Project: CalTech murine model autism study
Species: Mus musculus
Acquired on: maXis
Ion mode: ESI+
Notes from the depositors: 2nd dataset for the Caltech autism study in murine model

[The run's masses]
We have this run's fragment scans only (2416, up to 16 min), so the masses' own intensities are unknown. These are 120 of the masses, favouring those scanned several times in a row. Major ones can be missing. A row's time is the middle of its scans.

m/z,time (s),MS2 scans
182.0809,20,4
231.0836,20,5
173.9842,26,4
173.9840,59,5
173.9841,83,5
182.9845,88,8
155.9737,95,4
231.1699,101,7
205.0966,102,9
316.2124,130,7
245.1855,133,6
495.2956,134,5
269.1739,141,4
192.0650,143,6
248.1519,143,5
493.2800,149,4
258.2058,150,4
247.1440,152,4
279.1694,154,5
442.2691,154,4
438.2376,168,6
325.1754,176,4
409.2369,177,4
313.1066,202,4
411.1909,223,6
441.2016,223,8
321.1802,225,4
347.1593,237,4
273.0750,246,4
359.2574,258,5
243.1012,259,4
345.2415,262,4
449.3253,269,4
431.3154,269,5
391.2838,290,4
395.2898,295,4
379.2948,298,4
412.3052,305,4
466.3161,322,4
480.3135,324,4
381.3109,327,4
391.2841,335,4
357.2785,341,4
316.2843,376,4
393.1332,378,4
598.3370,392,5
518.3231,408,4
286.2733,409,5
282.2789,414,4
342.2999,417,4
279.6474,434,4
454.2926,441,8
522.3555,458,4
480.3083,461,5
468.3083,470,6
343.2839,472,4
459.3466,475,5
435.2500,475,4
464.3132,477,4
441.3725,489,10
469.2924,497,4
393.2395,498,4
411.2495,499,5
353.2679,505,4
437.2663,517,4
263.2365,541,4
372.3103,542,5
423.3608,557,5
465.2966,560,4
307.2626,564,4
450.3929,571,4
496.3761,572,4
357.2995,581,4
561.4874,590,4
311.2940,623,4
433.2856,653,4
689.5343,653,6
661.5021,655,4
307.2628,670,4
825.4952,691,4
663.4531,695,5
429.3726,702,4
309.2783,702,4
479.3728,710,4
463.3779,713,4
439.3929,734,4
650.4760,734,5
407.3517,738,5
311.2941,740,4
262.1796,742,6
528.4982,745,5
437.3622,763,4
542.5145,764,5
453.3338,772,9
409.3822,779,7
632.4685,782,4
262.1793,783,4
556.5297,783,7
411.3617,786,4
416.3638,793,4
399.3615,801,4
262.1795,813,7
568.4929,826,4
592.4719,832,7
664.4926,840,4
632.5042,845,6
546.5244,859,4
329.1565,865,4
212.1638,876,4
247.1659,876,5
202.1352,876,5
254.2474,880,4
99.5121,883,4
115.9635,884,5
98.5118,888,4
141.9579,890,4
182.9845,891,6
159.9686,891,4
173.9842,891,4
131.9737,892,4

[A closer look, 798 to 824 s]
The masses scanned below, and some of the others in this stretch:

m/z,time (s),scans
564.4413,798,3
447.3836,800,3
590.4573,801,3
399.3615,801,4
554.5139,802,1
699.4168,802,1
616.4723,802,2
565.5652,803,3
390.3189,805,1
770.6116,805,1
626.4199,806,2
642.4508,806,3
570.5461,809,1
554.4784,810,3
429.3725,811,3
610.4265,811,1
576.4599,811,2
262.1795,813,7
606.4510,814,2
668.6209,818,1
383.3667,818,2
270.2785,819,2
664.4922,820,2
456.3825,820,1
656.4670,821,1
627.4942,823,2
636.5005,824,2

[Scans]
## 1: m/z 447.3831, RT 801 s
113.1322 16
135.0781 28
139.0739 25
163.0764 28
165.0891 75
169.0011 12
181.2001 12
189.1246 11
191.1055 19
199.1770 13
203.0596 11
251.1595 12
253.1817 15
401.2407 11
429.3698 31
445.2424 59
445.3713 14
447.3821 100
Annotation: Tentative composition C29H51O3+.

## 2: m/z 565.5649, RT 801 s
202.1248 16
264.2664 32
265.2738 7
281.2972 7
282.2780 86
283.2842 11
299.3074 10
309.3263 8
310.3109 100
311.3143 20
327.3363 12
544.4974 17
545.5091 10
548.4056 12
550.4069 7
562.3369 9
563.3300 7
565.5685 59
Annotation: Tentatively N-[2-(hexadecanoylamino)ethyl]octadecanamide, CCCCCCCCCCCCCCCCCC(=O)NCCNC(=O)CCCCCCCCCCCCCCC or a related isomer (C36H72N2O2, [M+H]+). A better scan would help confirm this. (p = 0.69).
Assigned peaks: 565.5685 C36H73N2O2+ (precursor); 327.3363 C20H43N2O+; 310.3109 C20H40NO+; 309.3263 C20H41N2+; 282.2780 C18H36NO+

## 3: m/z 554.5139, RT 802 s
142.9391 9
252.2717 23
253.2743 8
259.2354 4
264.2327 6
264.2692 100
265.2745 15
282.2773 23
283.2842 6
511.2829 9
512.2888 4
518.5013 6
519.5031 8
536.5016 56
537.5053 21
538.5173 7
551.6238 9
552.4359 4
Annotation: Ion formula C34H68NO4+; adduct and structure open. A better scan would help confirm this.

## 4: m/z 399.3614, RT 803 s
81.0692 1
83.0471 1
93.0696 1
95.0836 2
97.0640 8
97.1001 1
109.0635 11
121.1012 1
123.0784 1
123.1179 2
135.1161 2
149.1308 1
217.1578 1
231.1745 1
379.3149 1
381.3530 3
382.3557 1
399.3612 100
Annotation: Ion formula C28H47O+; adduct and structure open. A better scan would help confirm this.

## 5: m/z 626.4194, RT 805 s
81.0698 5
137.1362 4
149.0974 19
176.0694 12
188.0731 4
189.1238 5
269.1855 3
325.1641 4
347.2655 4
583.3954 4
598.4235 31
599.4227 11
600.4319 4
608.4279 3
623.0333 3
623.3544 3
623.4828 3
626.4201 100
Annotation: Precursor loses CO to 598.4235. Fragments with one fitting formula: 81.0698 C6H9+. No confident formula. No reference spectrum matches.

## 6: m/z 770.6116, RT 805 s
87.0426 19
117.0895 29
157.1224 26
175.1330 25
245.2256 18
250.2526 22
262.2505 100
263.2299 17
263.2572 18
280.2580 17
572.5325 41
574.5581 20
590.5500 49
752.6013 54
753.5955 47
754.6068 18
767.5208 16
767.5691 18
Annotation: Ion formula C44H84NO9+; adduct and structure open. A better scan would help confirm this.

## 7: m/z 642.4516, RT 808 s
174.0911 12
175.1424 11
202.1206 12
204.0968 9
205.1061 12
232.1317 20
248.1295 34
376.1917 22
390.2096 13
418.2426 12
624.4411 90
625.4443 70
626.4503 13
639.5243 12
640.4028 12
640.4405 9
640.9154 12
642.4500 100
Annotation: Tentative composition C42H60NO4+.

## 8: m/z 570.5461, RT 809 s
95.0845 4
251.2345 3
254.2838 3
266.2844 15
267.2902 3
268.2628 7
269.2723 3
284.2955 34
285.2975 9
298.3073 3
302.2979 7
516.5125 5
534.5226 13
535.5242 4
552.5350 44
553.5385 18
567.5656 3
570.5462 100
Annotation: A weak lead: Cer 35:0;O3, C35H71NO4, [M+H]+. (p = 0.51).
Assigned peaks: 570.5462 C35H72NO4+ (precursor); 552.5350 C35H70NO3+ loss of H2O; 534.5226 C35H68NO2+ loss of 2 H2O; 516.5125 C35H66NO+ loss of 3 H2O; 268.2628 C17H34NO+; 266.2844 C18H36N+; 254.2838 C17H36N+; 95.0845 C7H11+

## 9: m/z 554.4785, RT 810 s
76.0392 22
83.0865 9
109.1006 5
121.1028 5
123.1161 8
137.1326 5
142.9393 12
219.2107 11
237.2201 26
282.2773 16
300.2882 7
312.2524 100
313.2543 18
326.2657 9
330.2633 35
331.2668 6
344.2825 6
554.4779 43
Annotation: Ion C33H64NO5+, likely [M+H]+ of C33H63NO5; structure open. (p = 0.96). Likely class: Carboxylic acids and derivatives.
Structure candidates for C33H63NO5 [M+H]+, most likely first: Topostin B-553, CCCCCCCCCCCCCC(CC(=O)NCC(=O)O)OC(=O)CCCCCCCCCCCC(C)C (0.17); CC(C)CCCCCCCCCCCC(=O)OC(CCCCCCCCCCC(C)C)CC(=O)NCC(=O)O (0.14); none of these (0.69)
Assigned peaks: 554.4779 C33H64NO5+ (precursor); 330.2633 C18H36NO4+; 312.2524 C18H34NO3+; 300.2882 C18H38NO2+; 282.2773 C18H36NO+; 237.2201 C16H29O+; 219.2107 C16H27+; 137.1326 C10H17+; 123.1161 C9H15+; 109.1006 C8H13+; 76.0392 C2H6NO2+

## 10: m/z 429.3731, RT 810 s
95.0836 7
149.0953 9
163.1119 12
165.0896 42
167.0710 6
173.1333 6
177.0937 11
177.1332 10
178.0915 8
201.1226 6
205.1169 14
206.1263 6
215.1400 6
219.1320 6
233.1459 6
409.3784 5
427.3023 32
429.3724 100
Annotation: Ion formula C29H49O2+; adduct and structure open. A better scan would help confirm this.

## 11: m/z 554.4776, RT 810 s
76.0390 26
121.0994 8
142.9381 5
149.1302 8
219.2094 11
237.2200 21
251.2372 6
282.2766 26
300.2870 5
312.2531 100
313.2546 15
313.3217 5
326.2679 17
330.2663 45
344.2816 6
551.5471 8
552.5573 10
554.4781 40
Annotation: Ion C33H64NO5+, likely [M+H]+ of C33H63NO5; structure open. A better scan would help confirm this. (p = 0.76).
Structure candidates for C33H63NO5 [M+H]+, most likely first: Topostin B-553, CCCCCCCCCCCCCC(CC(=O)NCC(=O)O)OC(=O)CCCCCCCCCCCC(C)C (0.22); 2-(9-tetradecanoyloxyheptadecanoylamino)acetic acid, CCCCCCCCCCCCCC(=O)OC(CCCCCCCC)CCCCCCCC(=O)NCC(=O)O (0.05); 2-(7-icosanoyloxyundecanoylamino)acetic acid, CCCCCCCCCCCCCCCCCCCC(=O)OC(CCCC)CCCCCC(=O)NCC(=O)O (0.04); 2-(9-undecanoyloxyicosanoylamino)acetic acid, CCCCCCCCCCCC(CCCCCCCC(=O)NCC(=O)O)OC(=O)CCCCCCCCCC (0.03); none of these (0.66)
Assigned peaks: 554.4781 C33H64NO5+ (precursor); 326.2679 C19H36NO3+; 312.2531 C18H34NO3+; 251.2372 C17H31O+; 237.2200 C16H29O+; 219.2094 C16H27+; 76.0390 C2H6NO2+

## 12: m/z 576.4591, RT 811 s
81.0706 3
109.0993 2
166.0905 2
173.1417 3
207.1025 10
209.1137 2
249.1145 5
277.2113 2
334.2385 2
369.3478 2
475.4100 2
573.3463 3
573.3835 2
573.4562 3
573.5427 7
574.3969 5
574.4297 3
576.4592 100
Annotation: Comes out with scan 9, and together they fit one molecule, C33H63NO5, as [M+H]+ there and [M+Na]+ here. The ion is then C33H63NNaO5+.

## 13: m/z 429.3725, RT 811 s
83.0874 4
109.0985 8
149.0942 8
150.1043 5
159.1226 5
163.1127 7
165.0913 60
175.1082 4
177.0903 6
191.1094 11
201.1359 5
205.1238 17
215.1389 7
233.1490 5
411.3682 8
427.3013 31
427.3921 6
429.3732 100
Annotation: Ion formula C29H49O2+; adduct and structure open.

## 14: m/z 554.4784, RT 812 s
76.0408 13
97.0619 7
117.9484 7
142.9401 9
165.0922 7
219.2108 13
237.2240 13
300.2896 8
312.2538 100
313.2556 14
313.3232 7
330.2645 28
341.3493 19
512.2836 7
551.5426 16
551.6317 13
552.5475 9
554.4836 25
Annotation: Tentative composition C33H64NO5+. A better scan would help confirm this. (p = 0.73).
Structure candidates for C33H63NO5 [M+H]+, most likely first: Topostin B-553, CCCCCCCCCCCCCC(CC(=O)NCC(=O)O)OC(=O)CCCCCCCCCCCC(C)C (0.09); 2-(9-tetradecanoyloxyheptadecanoylamino)acetic acid, CCCCCCCCCCCCCC(=O)OC(CCCCCCCC)CCCCCCCC(=O)NCC(=O)O (0.05); 2-(7-nonadecanoyloxydodecanoylamino)acetic acid, CCCCCCCCCCCCCCCCCCC(=O)OC(CCCCC)CCCCCC(=O)NCC(=O)O (0.04); 2-(9-undecanoyloxyicosanoylamino)acetic acid, CCCCCCCCCCCC(CCCCCCCC(=O)NCC(=O)O)OC(=O)CCCCCCCCCC (0.04); 2-(9-decanoyloxyhenicosanoylamino)acetic acid, CCCCCCCCCCCCC(CCCCCCCC(=O)NCC(=O)O)OC(=O)CCCCCCCCC (0.03); none of these (0.75)
Assigned peaks: 330.2645 C18H36NO4+; 312.2538 C18H34NO3+; 300.2896 C18H38NO2+; 219.2108 C16H27+

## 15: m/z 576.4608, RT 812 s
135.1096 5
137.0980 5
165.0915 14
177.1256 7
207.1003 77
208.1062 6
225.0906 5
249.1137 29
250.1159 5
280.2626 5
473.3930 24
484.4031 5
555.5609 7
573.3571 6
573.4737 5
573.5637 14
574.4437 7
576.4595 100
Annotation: Appears at about the same time as scan 9, and together they fit one molecule, C33H63NO5, as [M+H]+ there and [M+Na]+ here. Tentatively CC(C)CCCCCCCCCCCC(=O)OC(CCCCCCCCCCC(C)C)CC(=O)NCC(=O)O or a related isomer (C33H63NO5, [M+Na]+). (p = 0.50). Likely class: Carboxylic acids and derivatives. Another ion of the same compound would help confirm this.
Assigned peaks: 576.4595 C33H63NNaO5+ (precursor); 280.2626 C18H34NO+; 207.1003 C12H15O3+; 165.0915 C10H13O2+

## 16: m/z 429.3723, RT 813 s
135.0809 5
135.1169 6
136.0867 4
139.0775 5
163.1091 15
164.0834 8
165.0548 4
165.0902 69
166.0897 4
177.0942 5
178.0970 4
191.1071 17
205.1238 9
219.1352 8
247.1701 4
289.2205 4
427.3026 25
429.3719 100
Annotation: Ion formula C29H49O2+; adduct and structure open. (p = 0.94). Likely class: Prenol lipids. A better scan would help confirm this.
Assigned peaks: 429.3719 C29H49O2+ (precursor); 191.1071 C12H15O2+; 165.0902 C10H13O2+; 164.0834 C10H12O2+•; 135.1169 C10H15+; 135.0809 C9H11O+

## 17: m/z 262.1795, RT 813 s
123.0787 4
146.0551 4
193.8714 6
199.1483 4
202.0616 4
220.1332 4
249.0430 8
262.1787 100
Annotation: Ion C16H24NO2+, likely [M+H]+ of C16H23NO2; structure open.

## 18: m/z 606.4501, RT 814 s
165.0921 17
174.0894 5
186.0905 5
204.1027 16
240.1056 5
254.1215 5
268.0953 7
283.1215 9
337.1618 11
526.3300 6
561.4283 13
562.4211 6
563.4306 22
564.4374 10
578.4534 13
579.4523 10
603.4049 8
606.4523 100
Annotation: Precursor loses CO to 578.4534, CH3NO to 561.4283. No confident formula. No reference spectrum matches.

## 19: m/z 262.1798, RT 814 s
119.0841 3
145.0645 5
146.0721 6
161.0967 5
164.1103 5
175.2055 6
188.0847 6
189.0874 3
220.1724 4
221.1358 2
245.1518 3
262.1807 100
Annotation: Tentative composition C16H24NO2+.

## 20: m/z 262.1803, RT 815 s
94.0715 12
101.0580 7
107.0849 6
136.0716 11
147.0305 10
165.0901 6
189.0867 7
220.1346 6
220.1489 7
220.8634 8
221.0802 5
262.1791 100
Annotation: Tentative composition C16H24NO2+. A better scan would help confirm this.

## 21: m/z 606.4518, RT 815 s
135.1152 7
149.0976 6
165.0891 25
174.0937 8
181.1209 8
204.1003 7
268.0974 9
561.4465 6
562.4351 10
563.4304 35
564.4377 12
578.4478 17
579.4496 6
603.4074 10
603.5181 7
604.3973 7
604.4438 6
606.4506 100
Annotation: No confident formula. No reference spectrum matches.

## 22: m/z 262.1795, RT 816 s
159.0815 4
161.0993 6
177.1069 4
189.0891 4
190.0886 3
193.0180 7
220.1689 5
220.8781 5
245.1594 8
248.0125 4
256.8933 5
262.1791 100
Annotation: Tentative composition C16H24NO2+.

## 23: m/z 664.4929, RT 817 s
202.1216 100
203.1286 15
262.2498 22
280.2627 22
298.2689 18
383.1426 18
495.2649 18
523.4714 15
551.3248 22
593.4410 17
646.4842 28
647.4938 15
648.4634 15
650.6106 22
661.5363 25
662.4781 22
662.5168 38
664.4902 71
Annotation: Tentative composition C35H71NO8P+. A better scan would help confirm this.

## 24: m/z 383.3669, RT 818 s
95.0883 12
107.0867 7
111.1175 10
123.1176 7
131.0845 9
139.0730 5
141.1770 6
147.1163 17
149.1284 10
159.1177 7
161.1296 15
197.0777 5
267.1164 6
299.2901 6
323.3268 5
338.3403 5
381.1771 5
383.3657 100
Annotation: Ion formula C28H47+; adduct and structure open. A better scan would help confirm this.

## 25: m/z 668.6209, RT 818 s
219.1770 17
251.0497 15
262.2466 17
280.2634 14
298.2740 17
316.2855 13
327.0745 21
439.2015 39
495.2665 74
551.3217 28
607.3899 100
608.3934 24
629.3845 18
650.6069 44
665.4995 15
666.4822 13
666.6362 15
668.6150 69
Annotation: Tentative composition C41H82NO5+. A better scan would help confirm this. Much of the strong signal is not assigned to this ion.

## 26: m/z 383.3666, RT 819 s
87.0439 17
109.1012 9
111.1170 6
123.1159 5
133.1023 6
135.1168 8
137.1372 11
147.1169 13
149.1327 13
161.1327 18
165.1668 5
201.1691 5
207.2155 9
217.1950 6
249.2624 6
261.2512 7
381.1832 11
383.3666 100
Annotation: Ion formula C28H47+; adduct and structure open.

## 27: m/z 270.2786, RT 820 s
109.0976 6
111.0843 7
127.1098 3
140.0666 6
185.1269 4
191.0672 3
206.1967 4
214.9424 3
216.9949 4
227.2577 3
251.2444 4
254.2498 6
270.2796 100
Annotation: Tentative composition C17H36NO+. A better scan would help confirm this.

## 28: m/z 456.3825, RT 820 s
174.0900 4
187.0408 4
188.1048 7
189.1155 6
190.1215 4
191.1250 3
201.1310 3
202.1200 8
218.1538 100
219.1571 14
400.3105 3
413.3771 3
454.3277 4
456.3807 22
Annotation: Tentative formulas, best first: C30H50NO2+ 0.48. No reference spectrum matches.

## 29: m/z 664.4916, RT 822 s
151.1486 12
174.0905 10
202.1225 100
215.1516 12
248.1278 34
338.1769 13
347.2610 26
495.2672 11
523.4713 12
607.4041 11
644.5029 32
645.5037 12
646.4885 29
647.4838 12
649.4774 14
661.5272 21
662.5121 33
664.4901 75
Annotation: A weak lead: PE 30:0, C35H70NO8P, [M+H]+. A better scan would help confirm this. (p = 0.69).
Assigned peaks: 664.4901 C35H71NO8P+ (precursor); 523.4713 C33H63O4+; 347.2610 C25H33N+•; 248.1278 C14H18NO3+; 202.1225 C13H16NO+; 174.0905 C11H12NO+; 151.1486 C11H19+

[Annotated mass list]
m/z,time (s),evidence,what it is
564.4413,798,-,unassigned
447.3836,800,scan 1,tentatively C29H51O3+
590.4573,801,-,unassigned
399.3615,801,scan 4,probably C28H47O+
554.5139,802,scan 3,probably C34H68NO4+
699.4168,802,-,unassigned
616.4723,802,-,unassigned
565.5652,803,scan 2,"tentatively N-[2-(hexadecanoylamino)ethyl]octadecanamide or an isomer, C36H72N2O2 [M+H]+, usually a lab contaminant"
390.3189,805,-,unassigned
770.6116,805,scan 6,probably C44H84NO9+
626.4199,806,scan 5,unassigned
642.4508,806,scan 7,tentatively C42H60NO4+
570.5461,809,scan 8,"tentatively Cer 35:0;O3, C35H71NO4 [M+H]+"
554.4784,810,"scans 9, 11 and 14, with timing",probably [M+H]+ of the molecule that gives 576.4599 (C33H63NO5)
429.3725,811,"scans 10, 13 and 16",probably C29H49O2+
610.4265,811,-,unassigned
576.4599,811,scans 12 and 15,"tentatively CC(C)CCCCCCCCCCCC(=O)OC(CCCCCCCCCCC(C)C)CC(=O)NCC(=O)O or an isomer, C33H63NO5 [M+Na]+"
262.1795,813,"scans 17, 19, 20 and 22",probably C16H23NO2 [M+H]+
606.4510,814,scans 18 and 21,unassigned
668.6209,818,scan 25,tentatively C41H82NO5+ (the spectrum may be mixed)
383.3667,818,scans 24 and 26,probably C28H47+
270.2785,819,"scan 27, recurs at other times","tentatively C17H36NO+ (perhaps background, or a peak's tail)"
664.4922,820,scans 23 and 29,"tentatively PE 30:0, C35H70NO8P [M+H]+"
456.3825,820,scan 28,unassigned
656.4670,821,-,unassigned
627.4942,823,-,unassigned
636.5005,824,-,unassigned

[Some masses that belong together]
- At 811 s, 2 masses probably come from one molecule, tentatively CC(C)CCCCCCCCCCCC(=O)OC(CCCCCCCCCCC(C)C)CC(=O)NCC(=O)O or an isomer (C33H63NO5): 576.4599 [M+Na]+ and 554.4784 [M+H]+.